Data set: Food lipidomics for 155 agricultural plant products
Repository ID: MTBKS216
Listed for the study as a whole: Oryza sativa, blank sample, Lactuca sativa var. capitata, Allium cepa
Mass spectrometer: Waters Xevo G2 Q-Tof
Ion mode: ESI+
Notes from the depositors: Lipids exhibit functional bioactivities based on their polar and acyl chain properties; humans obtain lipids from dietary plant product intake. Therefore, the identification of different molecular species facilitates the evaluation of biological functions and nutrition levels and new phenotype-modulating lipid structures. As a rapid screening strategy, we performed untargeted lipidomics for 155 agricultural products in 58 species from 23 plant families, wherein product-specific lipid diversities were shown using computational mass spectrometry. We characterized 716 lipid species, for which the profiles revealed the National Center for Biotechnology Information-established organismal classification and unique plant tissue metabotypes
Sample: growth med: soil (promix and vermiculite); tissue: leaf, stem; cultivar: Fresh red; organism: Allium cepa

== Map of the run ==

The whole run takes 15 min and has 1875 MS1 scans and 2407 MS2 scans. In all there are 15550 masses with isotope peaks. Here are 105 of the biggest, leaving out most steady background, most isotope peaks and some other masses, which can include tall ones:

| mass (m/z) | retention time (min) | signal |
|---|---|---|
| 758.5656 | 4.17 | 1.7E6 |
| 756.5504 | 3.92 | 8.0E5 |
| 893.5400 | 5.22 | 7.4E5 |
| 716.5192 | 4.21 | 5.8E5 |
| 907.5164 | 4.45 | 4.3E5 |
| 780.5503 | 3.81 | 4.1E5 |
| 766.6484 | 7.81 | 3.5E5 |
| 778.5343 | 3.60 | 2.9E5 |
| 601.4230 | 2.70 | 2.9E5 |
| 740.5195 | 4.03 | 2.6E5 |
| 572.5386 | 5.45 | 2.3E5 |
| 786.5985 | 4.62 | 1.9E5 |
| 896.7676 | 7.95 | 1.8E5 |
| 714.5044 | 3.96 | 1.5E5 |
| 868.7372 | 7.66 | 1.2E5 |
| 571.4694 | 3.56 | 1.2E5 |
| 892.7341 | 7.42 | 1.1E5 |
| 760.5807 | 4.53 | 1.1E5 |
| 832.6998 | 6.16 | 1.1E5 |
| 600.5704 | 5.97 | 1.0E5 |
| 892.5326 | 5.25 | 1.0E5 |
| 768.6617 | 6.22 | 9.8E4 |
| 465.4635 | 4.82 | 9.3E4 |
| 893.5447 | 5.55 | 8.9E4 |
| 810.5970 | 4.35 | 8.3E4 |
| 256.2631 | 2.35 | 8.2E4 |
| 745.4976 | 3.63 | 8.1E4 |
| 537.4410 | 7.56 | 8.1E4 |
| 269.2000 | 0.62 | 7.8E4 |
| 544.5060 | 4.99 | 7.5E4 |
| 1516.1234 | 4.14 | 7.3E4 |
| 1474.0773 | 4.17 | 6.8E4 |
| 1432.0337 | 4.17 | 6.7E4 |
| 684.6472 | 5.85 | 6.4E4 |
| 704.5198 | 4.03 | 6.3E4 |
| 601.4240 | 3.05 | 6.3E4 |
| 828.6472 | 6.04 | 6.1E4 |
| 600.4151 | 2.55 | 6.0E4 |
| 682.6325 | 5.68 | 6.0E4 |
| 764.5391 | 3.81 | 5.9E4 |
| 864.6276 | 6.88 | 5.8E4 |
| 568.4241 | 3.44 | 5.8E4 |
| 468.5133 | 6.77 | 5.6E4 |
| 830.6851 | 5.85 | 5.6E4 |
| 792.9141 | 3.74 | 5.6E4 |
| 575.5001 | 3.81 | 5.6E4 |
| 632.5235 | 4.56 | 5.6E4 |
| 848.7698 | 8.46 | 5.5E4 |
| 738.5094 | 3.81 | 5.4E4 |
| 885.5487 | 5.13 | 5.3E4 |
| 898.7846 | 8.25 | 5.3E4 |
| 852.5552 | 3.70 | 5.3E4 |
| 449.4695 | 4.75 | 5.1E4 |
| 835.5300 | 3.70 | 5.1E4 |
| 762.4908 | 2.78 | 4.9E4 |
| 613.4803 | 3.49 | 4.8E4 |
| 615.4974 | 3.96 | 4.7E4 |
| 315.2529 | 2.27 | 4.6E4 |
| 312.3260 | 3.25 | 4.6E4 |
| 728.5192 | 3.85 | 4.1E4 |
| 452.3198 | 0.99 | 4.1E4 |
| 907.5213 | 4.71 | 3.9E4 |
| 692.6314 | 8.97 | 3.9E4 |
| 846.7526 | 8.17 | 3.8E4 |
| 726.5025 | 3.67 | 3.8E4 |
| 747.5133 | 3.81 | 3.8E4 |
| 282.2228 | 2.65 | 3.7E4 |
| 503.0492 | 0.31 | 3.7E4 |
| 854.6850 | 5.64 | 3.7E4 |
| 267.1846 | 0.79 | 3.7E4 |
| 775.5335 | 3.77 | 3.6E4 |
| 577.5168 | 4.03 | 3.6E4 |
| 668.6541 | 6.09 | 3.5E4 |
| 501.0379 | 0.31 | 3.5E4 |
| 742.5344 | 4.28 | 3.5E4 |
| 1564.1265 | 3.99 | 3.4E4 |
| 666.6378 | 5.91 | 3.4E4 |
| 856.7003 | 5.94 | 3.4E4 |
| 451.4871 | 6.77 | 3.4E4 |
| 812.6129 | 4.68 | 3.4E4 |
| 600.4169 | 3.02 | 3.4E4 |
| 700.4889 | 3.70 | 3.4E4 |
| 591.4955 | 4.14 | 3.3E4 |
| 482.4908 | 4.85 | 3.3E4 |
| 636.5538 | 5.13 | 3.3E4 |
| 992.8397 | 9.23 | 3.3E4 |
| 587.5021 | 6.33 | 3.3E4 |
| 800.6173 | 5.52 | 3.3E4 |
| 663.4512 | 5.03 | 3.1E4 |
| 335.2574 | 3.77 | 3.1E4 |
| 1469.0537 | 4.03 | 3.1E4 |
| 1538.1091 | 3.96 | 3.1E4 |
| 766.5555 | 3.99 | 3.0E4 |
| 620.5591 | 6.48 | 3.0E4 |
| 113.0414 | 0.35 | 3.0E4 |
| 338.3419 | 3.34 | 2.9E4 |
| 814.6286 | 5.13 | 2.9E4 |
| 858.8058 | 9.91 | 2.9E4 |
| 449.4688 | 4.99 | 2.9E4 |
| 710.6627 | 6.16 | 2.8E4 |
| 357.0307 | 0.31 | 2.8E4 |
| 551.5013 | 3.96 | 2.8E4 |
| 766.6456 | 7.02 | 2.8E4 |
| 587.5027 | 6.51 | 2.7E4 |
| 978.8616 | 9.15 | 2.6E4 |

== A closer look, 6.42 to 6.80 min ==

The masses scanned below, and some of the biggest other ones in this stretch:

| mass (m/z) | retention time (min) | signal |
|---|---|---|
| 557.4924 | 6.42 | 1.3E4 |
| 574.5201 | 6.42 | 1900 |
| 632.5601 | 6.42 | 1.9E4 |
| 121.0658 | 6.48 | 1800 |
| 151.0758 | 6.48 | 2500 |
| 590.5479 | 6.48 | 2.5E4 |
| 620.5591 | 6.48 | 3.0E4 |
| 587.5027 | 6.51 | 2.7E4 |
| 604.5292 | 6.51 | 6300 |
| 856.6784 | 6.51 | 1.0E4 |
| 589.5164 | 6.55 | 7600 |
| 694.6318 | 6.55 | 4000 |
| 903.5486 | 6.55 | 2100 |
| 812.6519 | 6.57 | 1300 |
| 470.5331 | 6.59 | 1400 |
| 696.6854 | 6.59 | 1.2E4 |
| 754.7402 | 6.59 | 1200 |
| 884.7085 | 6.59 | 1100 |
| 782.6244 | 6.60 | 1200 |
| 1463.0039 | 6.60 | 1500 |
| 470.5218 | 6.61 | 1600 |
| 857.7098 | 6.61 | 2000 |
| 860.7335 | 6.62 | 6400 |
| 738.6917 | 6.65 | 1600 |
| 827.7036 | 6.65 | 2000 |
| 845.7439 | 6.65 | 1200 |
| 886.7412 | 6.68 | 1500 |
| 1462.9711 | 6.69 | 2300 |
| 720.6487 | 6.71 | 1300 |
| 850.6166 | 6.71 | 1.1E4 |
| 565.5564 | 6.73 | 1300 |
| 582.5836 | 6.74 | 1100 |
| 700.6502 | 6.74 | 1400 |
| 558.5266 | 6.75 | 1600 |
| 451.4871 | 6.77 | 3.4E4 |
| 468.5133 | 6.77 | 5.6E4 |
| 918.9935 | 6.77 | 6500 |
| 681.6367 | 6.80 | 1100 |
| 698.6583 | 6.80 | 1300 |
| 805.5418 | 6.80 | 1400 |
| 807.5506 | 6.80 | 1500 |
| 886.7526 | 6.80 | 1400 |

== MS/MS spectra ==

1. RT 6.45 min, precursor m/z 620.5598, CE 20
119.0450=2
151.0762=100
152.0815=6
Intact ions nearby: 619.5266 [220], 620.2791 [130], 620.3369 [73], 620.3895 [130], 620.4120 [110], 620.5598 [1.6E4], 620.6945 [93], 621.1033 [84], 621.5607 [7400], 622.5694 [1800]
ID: C39H74NO4+; most likely C39H70O4 as [M+NH4]+. No structure assigned. Likely class: Phenols.
Candidates for C39H70O4 [M+NH4]+, with the chance of each:
- CCCCCCCCCCCCCCCCCCCCCCCCCCCCCC(=O)OCCc1ccc(OC)c(O)c1 (in silico) 0.15
- CCCCCCCCCCCCCCCCCCCCCCCCCCCCCC(=O)OCCc1ccc(O)c(OC)c1 (in silico) 0.05
- not listed 0.80
Assigned peaks:
- 151.0762 C9H11O2+

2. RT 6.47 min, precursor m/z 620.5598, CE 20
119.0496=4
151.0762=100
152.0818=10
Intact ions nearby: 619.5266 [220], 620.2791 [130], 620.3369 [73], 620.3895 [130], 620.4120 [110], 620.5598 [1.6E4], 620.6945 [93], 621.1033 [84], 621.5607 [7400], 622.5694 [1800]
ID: C39H74NO4+; most likely C39H70O4 as [M+NH4]+. No structure assigned. Likely class: Phenols.
Candidates for C39H70O4 [M+NH4]+, with the chance of each:
- CCCCCCCCCCCCCCCCCCCCCCCCCCCCCC(=O)OCCc1ccc(OC)c(O)c1 (in silico) 0.15
- CCCCCCCCCCCCCCCCCCCCCCCCCCCCCC(=O)OCCc1ccc(O)c(OC)c1 (in silico) 0.05
- not listed 0.80
Assigned peaks:
- 119.0496 C8H7O+
- 151.0762 C9H11O2+

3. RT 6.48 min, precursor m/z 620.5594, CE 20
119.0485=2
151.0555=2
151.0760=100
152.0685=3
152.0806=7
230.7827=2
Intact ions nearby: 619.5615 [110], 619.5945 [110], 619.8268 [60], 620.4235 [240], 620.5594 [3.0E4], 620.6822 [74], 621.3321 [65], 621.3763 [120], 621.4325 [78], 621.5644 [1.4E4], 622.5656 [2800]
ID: C39H74NO4+; most likely C39H70O4 as [M+NH4]+. No structure assigned. Likely class: Phenols.
Candidates for C39H70O4 [M+NH4]+, with the chance of each:
- CCCCCCCCCCCCCCCCCCCCCCCCCCCCCC(=O)OCCc1ccc(OC)c(O)c1 (in silico) 0.15
- CCCCCCCCCCCCCCCCCCCCCCCCCCCCCC(=O)OCCc1ccc(O)c(OC)c1 (in silico) 0.05
- not listed 0.80
Assigned peaks:
- 151.0760 C9H11O2+

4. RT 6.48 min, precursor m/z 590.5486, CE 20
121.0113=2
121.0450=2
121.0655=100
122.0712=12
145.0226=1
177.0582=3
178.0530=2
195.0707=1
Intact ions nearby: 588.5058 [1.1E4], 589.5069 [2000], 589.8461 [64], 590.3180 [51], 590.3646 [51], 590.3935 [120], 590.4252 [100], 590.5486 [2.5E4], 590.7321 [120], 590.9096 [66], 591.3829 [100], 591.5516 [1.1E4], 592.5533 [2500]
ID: Tentatively 2(4-hydroxyphenyl)ethyl triacontanoate, CCCCCCCCCCCCCCCCCCCCCCCCCCCCCC(=O)OCCc1ccc(O)cc1 or a related isomer (C38H68O3, [M+NH4]+).
Assigned peaks:
- 121.0655 C8H9O+

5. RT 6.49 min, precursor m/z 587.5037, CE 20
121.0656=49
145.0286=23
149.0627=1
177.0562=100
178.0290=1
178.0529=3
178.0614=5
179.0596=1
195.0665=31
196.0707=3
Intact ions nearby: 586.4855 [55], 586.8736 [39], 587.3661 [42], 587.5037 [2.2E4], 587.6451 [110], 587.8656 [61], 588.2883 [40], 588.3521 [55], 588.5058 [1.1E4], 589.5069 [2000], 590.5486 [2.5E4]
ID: The ion is C38H67O4+. Likely class: Cinnamic acids and derivatives.
Assigned peaks:
- 121.0656 C8H9O+
- 145.0286 C9H5O2+
- 177.0562 C10H9O3+
- 195.0665 C10H11O4+

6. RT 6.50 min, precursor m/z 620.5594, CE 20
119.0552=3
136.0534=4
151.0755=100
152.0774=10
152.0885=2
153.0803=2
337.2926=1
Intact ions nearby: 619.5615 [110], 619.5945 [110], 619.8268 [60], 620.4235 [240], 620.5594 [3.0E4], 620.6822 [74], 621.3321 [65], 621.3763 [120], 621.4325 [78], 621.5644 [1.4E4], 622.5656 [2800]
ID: C39H74NO4+; most likely C39H70O4 as [M+NH4]+. No structure assigned. Likely class: Phenols.
Candidates for C39H70O4 [M+NH4]+, with the chance of each:
- CCCCCCCCCCCCCCCCCCCCCCCCCCCCCC(=O)OCCc1ccc(OC)c(O)c1 (in silico) 0.15
- CCCCCCCCCCCCCCCCCCCCCCCCCCCCCC(=O)OCCc1ccc(O)c(OC)c1 (in silico) 0.05
- not listed 0.80
Assigned peaks:
- 151.0755 C9H11O2+

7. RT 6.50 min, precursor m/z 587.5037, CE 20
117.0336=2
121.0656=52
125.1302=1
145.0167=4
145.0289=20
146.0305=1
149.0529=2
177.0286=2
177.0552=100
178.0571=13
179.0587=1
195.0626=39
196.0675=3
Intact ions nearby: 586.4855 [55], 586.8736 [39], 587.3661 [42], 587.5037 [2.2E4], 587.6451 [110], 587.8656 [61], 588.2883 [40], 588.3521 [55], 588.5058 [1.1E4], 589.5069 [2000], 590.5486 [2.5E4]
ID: The ion is C38H67O4+. Likely class: Cinnamic acids and derivatives.
Assigned peaks:
- 121.0656 C8H9O+
- 145.0289 C9H5O2+
- 177.0552 C10H9O3+

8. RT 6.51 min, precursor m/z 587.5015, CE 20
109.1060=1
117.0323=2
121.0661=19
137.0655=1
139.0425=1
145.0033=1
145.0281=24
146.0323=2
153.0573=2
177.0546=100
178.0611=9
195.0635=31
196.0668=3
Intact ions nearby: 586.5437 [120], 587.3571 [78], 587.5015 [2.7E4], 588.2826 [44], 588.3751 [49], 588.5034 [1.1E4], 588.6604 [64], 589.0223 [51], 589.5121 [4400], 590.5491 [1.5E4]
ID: The ion is C38H67O4+. Likely class: Cinnamic acids and derivatives.
Assigned peaks:
- 121.0661 C8H9O+
- 145.0281 C9H5O2+
- 177.0546 C10H9O3+
- 195.0635 C10H11O4+

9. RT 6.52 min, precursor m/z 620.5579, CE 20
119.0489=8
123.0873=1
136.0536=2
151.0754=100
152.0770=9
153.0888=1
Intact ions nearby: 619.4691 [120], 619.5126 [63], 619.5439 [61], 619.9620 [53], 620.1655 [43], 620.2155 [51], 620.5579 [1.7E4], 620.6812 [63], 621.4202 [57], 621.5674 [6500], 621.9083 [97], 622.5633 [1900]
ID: C39H74NO4+; most likely C39H70O4 as [M+NH4]+. No structure assigned. Likely class: Phenols.
Candidates for C39H70O4 [M+NH4]+, with the chance of each:
- CCCCCCCCCCCCCCCCCCCCCCCCCCCCCC(=O)OCCc1ccc(OC)c(O)c1 (in silico) 0.15
- CCCCCCCCCCCCCCCCCCCCCCCCCCCCCC(=O)OCCc1ccc(O)c(OC)c1 (in silico) 0.05
- not listed 0.80
Assigned peaks:
- 119.0489 C8H7O+
- 151.0754 C9H11O2+

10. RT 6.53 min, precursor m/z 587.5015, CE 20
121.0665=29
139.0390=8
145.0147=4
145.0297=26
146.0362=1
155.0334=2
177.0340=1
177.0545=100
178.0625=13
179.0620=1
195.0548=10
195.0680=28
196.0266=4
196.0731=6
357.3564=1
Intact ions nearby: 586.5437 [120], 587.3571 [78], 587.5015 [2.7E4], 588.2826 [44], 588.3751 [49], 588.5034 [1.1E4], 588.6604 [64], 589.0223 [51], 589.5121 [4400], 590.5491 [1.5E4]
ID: The ion is C38H67O4+. Likely class: Cinnamic acids and derivatives.
Assigned peaks:
- 121.0665 C8H9O+
- 139.0390 C7H7O3+
- 145.0297 C9H5O2+
- 177.0545 C10H9O3+

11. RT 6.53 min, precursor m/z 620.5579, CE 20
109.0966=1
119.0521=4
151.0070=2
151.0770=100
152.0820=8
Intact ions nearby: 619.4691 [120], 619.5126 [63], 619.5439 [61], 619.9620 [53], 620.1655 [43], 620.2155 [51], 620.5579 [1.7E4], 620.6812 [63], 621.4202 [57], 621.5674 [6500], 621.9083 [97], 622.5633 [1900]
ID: C39H74NO4+; most likely C39H70O4 as [M+NH4]+. No structure assigned. Likely class: Phenols.
Candidates for C39H70O4 [M+NH4]+, with the chance of each:
- CCCCCCCCCCCCCCCCCCCCCCCCCCCCCC(=O)OCCc1ccc(OC)c(O)c1 (in silico) 0.15
- CCCCCCCCCCCCCCCCCCCCCCCCCCCCCC(=O)OCCc1ccc(O)c(OC)c1 (in silico) 0.05
- not listed 0.80
Assigned peaks:
- 151.0770 C9H11O2+

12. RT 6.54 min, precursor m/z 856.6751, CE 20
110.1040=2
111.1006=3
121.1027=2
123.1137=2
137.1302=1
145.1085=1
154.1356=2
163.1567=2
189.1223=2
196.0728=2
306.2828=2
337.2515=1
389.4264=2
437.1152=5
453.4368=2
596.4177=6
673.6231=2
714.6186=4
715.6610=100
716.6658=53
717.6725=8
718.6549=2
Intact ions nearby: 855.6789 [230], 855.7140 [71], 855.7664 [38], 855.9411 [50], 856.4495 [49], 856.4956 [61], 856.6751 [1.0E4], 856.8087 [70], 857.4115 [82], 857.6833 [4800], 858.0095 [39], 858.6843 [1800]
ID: Level 3: PE 44:2 | C49H94NO8P | [M+H]+.
Assigned peaks:
- 715.6610 C47H87O4+
- 716.6658 C43H91NO4P+

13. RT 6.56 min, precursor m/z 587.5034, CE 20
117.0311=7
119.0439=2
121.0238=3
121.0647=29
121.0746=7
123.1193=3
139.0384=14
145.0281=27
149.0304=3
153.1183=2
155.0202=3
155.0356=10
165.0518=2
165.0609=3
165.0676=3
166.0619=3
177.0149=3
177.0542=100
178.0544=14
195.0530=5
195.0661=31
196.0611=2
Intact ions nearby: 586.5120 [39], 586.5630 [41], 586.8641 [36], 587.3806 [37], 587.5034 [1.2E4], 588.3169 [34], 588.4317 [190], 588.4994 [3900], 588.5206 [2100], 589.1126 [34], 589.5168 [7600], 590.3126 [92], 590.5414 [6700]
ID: The ion is C38H67O4+. Likely class: Cinnamic acids and derivatives.
Assigned peaks:
- 121.0647 C8H9O+
- 139.0384 C7H7O3+
- 145.0281 C9H5O2+
- 155.0356 C7H7O4+
- 177.0542 C10H9O3+
- 195.0661 C10H11O4+

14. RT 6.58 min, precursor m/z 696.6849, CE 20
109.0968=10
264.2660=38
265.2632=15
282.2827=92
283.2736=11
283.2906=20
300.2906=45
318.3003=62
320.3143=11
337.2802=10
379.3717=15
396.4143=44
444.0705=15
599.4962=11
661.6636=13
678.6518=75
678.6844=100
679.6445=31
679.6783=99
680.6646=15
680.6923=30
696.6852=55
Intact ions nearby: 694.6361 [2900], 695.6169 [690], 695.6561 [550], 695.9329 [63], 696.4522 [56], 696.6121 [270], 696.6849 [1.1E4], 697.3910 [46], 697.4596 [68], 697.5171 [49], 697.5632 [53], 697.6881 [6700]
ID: Ion formula probably C44H90NO4+.

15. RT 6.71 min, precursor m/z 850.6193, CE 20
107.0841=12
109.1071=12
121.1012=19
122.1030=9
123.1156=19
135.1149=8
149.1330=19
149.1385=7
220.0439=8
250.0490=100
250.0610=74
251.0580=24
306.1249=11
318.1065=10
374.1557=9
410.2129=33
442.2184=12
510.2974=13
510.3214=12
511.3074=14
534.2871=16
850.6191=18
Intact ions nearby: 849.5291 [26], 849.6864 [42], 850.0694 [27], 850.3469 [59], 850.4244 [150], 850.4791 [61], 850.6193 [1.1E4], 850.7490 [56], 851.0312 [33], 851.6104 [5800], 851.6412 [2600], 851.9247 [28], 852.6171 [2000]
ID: Small ions: 149.1385 C5H17N4O+, 149.1330 C11H17+. No confident formula. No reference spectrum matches.

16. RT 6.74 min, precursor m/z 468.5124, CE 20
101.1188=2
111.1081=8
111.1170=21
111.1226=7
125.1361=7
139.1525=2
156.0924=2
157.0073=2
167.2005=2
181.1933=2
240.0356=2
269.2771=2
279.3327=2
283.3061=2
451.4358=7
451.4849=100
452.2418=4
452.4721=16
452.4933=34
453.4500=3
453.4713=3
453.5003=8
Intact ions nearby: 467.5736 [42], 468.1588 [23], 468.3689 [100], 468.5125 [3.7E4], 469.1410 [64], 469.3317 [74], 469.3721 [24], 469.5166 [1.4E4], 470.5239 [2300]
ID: The ion is C31H66NO+. A better scan would help confirm this.
Candidates for C31H65NO [M+H]+, with the chance of each:
- 31-aminohentriacontan-1-ol, NCCCCCCCCCCCCCCCCCCCCCCCCCCCCCCCO 0.12
- not listed 0.88
Assigned peaks:
- 111.1170 C8H15+
- 451.4849 C31H63O+ loss of NH3

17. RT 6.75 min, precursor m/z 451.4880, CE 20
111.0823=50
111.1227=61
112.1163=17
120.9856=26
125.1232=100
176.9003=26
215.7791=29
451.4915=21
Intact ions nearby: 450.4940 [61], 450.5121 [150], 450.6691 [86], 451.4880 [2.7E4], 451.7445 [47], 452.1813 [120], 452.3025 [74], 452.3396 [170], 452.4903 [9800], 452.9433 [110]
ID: Appears at about the same time as scan 16, and together they fit one molecule, C31H62O, as [M+NH4]+ there and [M+H]+ here. That would make the ion C31H63O+.

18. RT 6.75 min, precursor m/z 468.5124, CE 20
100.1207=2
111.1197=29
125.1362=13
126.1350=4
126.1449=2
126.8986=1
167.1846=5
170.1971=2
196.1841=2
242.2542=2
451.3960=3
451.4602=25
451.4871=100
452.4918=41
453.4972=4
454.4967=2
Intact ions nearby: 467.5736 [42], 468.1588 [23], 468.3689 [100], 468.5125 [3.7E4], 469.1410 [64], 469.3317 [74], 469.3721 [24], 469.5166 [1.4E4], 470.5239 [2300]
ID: Ion formula probably C31H66NO+. A better scan would help confirm this.
Assigned peaks:
- 451.4871 C31H63O+ loss of NH3

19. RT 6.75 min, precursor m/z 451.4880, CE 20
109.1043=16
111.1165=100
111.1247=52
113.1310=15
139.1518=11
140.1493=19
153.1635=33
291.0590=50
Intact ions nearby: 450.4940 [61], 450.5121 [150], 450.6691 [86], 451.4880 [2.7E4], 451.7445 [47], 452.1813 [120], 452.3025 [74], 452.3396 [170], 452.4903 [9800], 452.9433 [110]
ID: Comes out with scan 16, and together they fit one molecule, C31H62O, as [M+NH4]+ there and [M+H]+ here. That would make the ion C31H63O+.

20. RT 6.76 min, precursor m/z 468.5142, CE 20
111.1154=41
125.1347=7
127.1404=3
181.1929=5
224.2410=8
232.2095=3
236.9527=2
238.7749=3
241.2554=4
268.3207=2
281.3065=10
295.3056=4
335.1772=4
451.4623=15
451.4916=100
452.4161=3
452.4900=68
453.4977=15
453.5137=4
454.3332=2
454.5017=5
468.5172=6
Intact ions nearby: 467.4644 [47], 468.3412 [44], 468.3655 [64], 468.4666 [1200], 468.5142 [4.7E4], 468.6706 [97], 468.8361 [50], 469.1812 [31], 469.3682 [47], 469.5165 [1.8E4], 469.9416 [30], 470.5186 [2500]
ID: Ion formula probably C31H66NO+. A better scan would help confirm this.
Assigned peaks:
- 111.1154 C8H15+
- 241.2554 C16H33O+
- 451.4916 C31H63O+ loss of NH3
- 468.5172 C31H66NO+ precursor

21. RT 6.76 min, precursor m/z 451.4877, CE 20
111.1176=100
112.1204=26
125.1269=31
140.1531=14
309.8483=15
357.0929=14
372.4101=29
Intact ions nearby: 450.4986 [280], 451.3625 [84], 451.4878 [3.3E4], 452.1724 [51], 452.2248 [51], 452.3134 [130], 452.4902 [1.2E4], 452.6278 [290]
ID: Appears at about the same time as scan 16, and the two masses fit one molecule, C31H62O, as [M+NH4]+ there and [M+H]+ here. So this ion is probably C31H63O+.

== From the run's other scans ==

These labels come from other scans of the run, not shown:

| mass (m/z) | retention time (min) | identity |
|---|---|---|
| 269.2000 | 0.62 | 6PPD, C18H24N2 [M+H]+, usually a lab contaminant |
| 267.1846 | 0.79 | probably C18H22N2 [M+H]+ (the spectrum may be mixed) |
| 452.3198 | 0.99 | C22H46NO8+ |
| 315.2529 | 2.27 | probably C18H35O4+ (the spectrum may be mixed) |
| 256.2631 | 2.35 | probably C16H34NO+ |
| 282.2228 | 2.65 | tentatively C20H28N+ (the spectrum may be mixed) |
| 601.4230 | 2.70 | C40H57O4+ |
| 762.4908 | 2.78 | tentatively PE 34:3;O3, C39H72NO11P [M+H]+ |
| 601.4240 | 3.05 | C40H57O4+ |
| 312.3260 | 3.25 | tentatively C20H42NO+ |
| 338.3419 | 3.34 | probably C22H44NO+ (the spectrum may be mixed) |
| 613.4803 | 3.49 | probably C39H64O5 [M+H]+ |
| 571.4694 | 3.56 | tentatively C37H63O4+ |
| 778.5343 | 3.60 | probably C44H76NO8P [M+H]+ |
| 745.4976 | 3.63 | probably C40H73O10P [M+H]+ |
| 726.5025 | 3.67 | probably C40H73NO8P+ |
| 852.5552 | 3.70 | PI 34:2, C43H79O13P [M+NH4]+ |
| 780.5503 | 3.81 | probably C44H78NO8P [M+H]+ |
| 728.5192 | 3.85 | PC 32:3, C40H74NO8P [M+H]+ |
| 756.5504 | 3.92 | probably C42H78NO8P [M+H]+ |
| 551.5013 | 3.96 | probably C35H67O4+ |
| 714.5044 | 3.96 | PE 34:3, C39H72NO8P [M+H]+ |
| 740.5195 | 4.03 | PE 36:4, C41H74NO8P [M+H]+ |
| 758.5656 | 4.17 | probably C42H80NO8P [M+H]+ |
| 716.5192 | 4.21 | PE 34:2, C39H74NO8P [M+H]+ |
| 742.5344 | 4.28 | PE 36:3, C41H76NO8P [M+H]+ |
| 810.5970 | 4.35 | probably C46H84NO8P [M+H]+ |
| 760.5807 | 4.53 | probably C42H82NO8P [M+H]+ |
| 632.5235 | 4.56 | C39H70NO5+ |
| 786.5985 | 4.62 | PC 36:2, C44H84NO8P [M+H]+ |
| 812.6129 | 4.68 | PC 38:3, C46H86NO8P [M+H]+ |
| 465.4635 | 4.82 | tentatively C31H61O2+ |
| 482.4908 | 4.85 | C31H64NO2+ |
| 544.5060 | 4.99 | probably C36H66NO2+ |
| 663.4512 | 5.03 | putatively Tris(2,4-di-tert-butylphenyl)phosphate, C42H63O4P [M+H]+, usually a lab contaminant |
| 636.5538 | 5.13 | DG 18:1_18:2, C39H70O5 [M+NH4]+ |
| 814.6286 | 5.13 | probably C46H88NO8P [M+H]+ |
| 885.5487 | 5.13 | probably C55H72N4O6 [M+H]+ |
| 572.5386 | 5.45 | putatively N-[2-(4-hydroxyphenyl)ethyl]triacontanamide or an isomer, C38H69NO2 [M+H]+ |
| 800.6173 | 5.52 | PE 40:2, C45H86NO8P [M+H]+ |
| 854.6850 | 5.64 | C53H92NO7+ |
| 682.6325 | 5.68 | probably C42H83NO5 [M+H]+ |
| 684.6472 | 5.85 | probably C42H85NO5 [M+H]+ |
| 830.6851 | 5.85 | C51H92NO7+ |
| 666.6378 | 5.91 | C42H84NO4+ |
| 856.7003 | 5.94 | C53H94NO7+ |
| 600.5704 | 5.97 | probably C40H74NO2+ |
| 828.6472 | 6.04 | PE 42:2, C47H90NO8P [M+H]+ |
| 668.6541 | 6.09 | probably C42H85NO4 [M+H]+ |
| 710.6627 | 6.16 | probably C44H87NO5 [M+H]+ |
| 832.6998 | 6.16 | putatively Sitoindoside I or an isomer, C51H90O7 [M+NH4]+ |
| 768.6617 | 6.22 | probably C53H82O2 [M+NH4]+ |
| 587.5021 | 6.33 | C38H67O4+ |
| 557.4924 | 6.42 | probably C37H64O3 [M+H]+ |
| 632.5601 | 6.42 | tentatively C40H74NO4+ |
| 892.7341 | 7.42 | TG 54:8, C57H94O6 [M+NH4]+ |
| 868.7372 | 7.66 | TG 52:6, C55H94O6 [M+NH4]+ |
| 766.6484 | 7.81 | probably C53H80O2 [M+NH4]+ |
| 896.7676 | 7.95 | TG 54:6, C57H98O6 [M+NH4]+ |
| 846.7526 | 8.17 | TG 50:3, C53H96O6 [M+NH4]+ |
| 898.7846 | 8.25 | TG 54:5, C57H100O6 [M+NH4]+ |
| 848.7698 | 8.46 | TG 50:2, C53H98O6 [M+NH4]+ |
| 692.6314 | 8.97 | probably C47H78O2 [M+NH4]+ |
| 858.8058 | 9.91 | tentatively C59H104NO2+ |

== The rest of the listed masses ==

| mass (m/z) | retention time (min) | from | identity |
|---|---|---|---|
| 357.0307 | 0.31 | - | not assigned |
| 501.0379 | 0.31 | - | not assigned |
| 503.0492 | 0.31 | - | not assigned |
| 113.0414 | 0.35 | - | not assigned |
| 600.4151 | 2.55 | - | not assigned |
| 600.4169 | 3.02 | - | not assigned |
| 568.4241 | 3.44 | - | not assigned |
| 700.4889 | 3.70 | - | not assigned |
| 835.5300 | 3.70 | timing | probably [M+H]+ of the molecule that gives 852.5552 (PI 34:2) |
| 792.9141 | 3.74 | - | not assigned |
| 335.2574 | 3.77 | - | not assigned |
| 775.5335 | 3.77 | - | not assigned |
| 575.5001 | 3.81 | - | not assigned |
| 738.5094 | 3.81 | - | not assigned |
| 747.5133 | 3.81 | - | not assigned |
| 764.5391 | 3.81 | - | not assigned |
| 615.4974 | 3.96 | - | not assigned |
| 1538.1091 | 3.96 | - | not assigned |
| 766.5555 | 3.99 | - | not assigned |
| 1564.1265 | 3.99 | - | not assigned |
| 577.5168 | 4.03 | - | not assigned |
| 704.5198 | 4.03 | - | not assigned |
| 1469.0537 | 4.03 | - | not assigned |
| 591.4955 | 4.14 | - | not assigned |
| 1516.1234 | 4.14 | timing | probably [2M+H]+ of the molecule that gives 758.5656 (C42H80NO8P) |
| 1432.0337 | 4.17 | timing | probably [2M+H]+ of the molecule that gives 716.5192 (PE 34:2) |
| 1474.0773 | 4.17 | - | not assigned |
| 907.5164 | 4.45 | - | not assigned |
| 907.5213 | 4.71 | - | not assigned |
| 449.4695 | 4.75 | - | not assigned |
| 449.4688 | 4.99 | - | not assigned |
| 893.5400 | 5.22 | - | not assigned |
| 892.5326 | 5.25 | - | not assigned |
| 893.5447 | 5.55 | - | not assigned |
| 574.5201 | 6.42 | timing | probably [M+NH4]+ of the molecule that gives 557.4924 (C37H64O3) |
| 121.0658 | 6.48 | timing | probably an in-source fragment of the molecule that gives 590.5479 (tentatively 2(4-hydroxyphenyl)ethyl triacontanoate or an isomer) |
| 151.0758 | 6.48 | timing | probably an in-source fragment of the molecule that gives 620.5591 (C39H70O4) |
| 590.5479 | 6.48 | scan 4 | tentatively 2(4-hydroxyphenyl)ethyl triacontanoate or an isomer, C38H68O3 [M+NH4]+ |
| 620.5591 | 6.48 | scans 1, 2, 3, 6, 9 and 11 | probably C39H70O4 [M+NH4]+ |
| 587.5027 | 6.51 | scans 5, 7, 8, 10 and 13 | C38H67O4+ |
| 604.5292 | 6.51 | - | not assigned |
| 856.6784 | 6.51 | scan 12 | PE 44:2, C49H94NO8P [M+H]+ |
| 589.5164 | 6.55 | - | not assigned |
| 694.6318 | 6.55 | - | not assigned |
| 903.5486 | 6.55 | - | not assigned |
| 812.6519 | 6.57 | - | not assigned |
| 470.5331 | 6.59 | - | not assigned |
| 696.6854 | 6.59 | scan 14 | tentatively C44H90NO4+ |
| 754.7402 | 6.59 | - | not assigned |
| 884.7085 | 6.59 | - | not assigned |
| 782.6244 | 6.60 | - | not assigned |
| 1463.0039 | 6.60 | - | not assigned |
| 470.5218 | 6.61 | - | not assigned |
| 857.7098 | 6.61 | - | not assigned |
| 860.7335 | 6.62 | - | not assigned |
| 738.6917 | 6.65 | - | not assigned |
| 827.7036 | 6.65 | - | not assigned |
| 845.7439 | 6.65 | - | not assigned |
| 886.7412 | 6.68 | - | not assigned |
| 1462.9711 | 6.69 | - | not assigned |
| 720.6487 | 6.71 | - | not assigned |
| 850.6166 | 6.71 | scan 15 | not assigned |
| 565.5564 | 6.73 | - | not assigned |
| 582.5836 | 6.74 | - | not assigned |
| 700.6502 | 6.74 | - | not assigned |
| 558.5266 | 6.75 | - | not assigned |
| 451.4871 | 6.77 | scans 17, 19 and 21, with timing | probably [M+H]+ of the molecule that gives 468.5133 (C31H62O) |
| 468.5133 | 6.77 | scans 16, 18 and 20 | probably C31H66NO+, which with 451.4871 and 918.9935 fits [M+NH4]+ of C31H62O |
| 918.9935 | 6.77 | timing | probably [2M+NH4]+ of the molecule that gives 468.5133 (C31H62O) |
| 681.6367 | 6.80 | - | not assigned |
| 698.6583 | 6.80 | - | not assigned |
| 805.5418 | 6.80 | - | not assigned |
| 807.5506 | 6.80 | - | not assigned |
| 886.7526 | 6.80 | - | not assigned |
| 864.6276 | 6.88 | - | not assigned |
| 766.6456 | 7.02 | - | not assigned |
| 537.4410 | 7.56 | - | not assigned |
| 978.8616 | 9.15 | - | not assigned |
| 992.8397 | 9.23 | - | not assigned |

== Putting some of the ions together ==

- At 3.70 min, 2 masses probably come from one molecule, PI 34:2 (C43H79O13P): 852.5552 [M+NH4]+ and 835.5300 [M+H]+.
- At 4.17 min, 2 masses probably come from one molecule, C42H80NO8P: 758.5656 [M+H]+ and 1516.1234 [2M+H]+.
- At 4.21 min, 2 masses probably come from one molecule, PE 34:2 (C39H74NO8P): 716.5192 [M+H]+ and 1432.0337 [2M+H]+.
- At 6.42 min, 2 masses probably come from one molecule, C37H64O3: 557.4924 [M+H]+ and 574.5201 [M+NH4]+.
- At 6.48 min, 2 masses probably come from one molecule, tentatively 2(4-hydroxyphenyl)ethyl triacontanoate or an isomer (C38H68O3): 590.5479 [M+NH4]+ and 121.0658 fragment.
- At 6.48 min, 2 masses probably come from one molecule, C39H70O4: 620.5591 [M+NH4]+ and 151.0758 fragment.
- At 6.77 min, 3 masses probably come from one molecule, C31H62O: 468.5133 [M+NH4]+, 451.4871 [M+H]+ and 918.9935 [2M+NH4]+.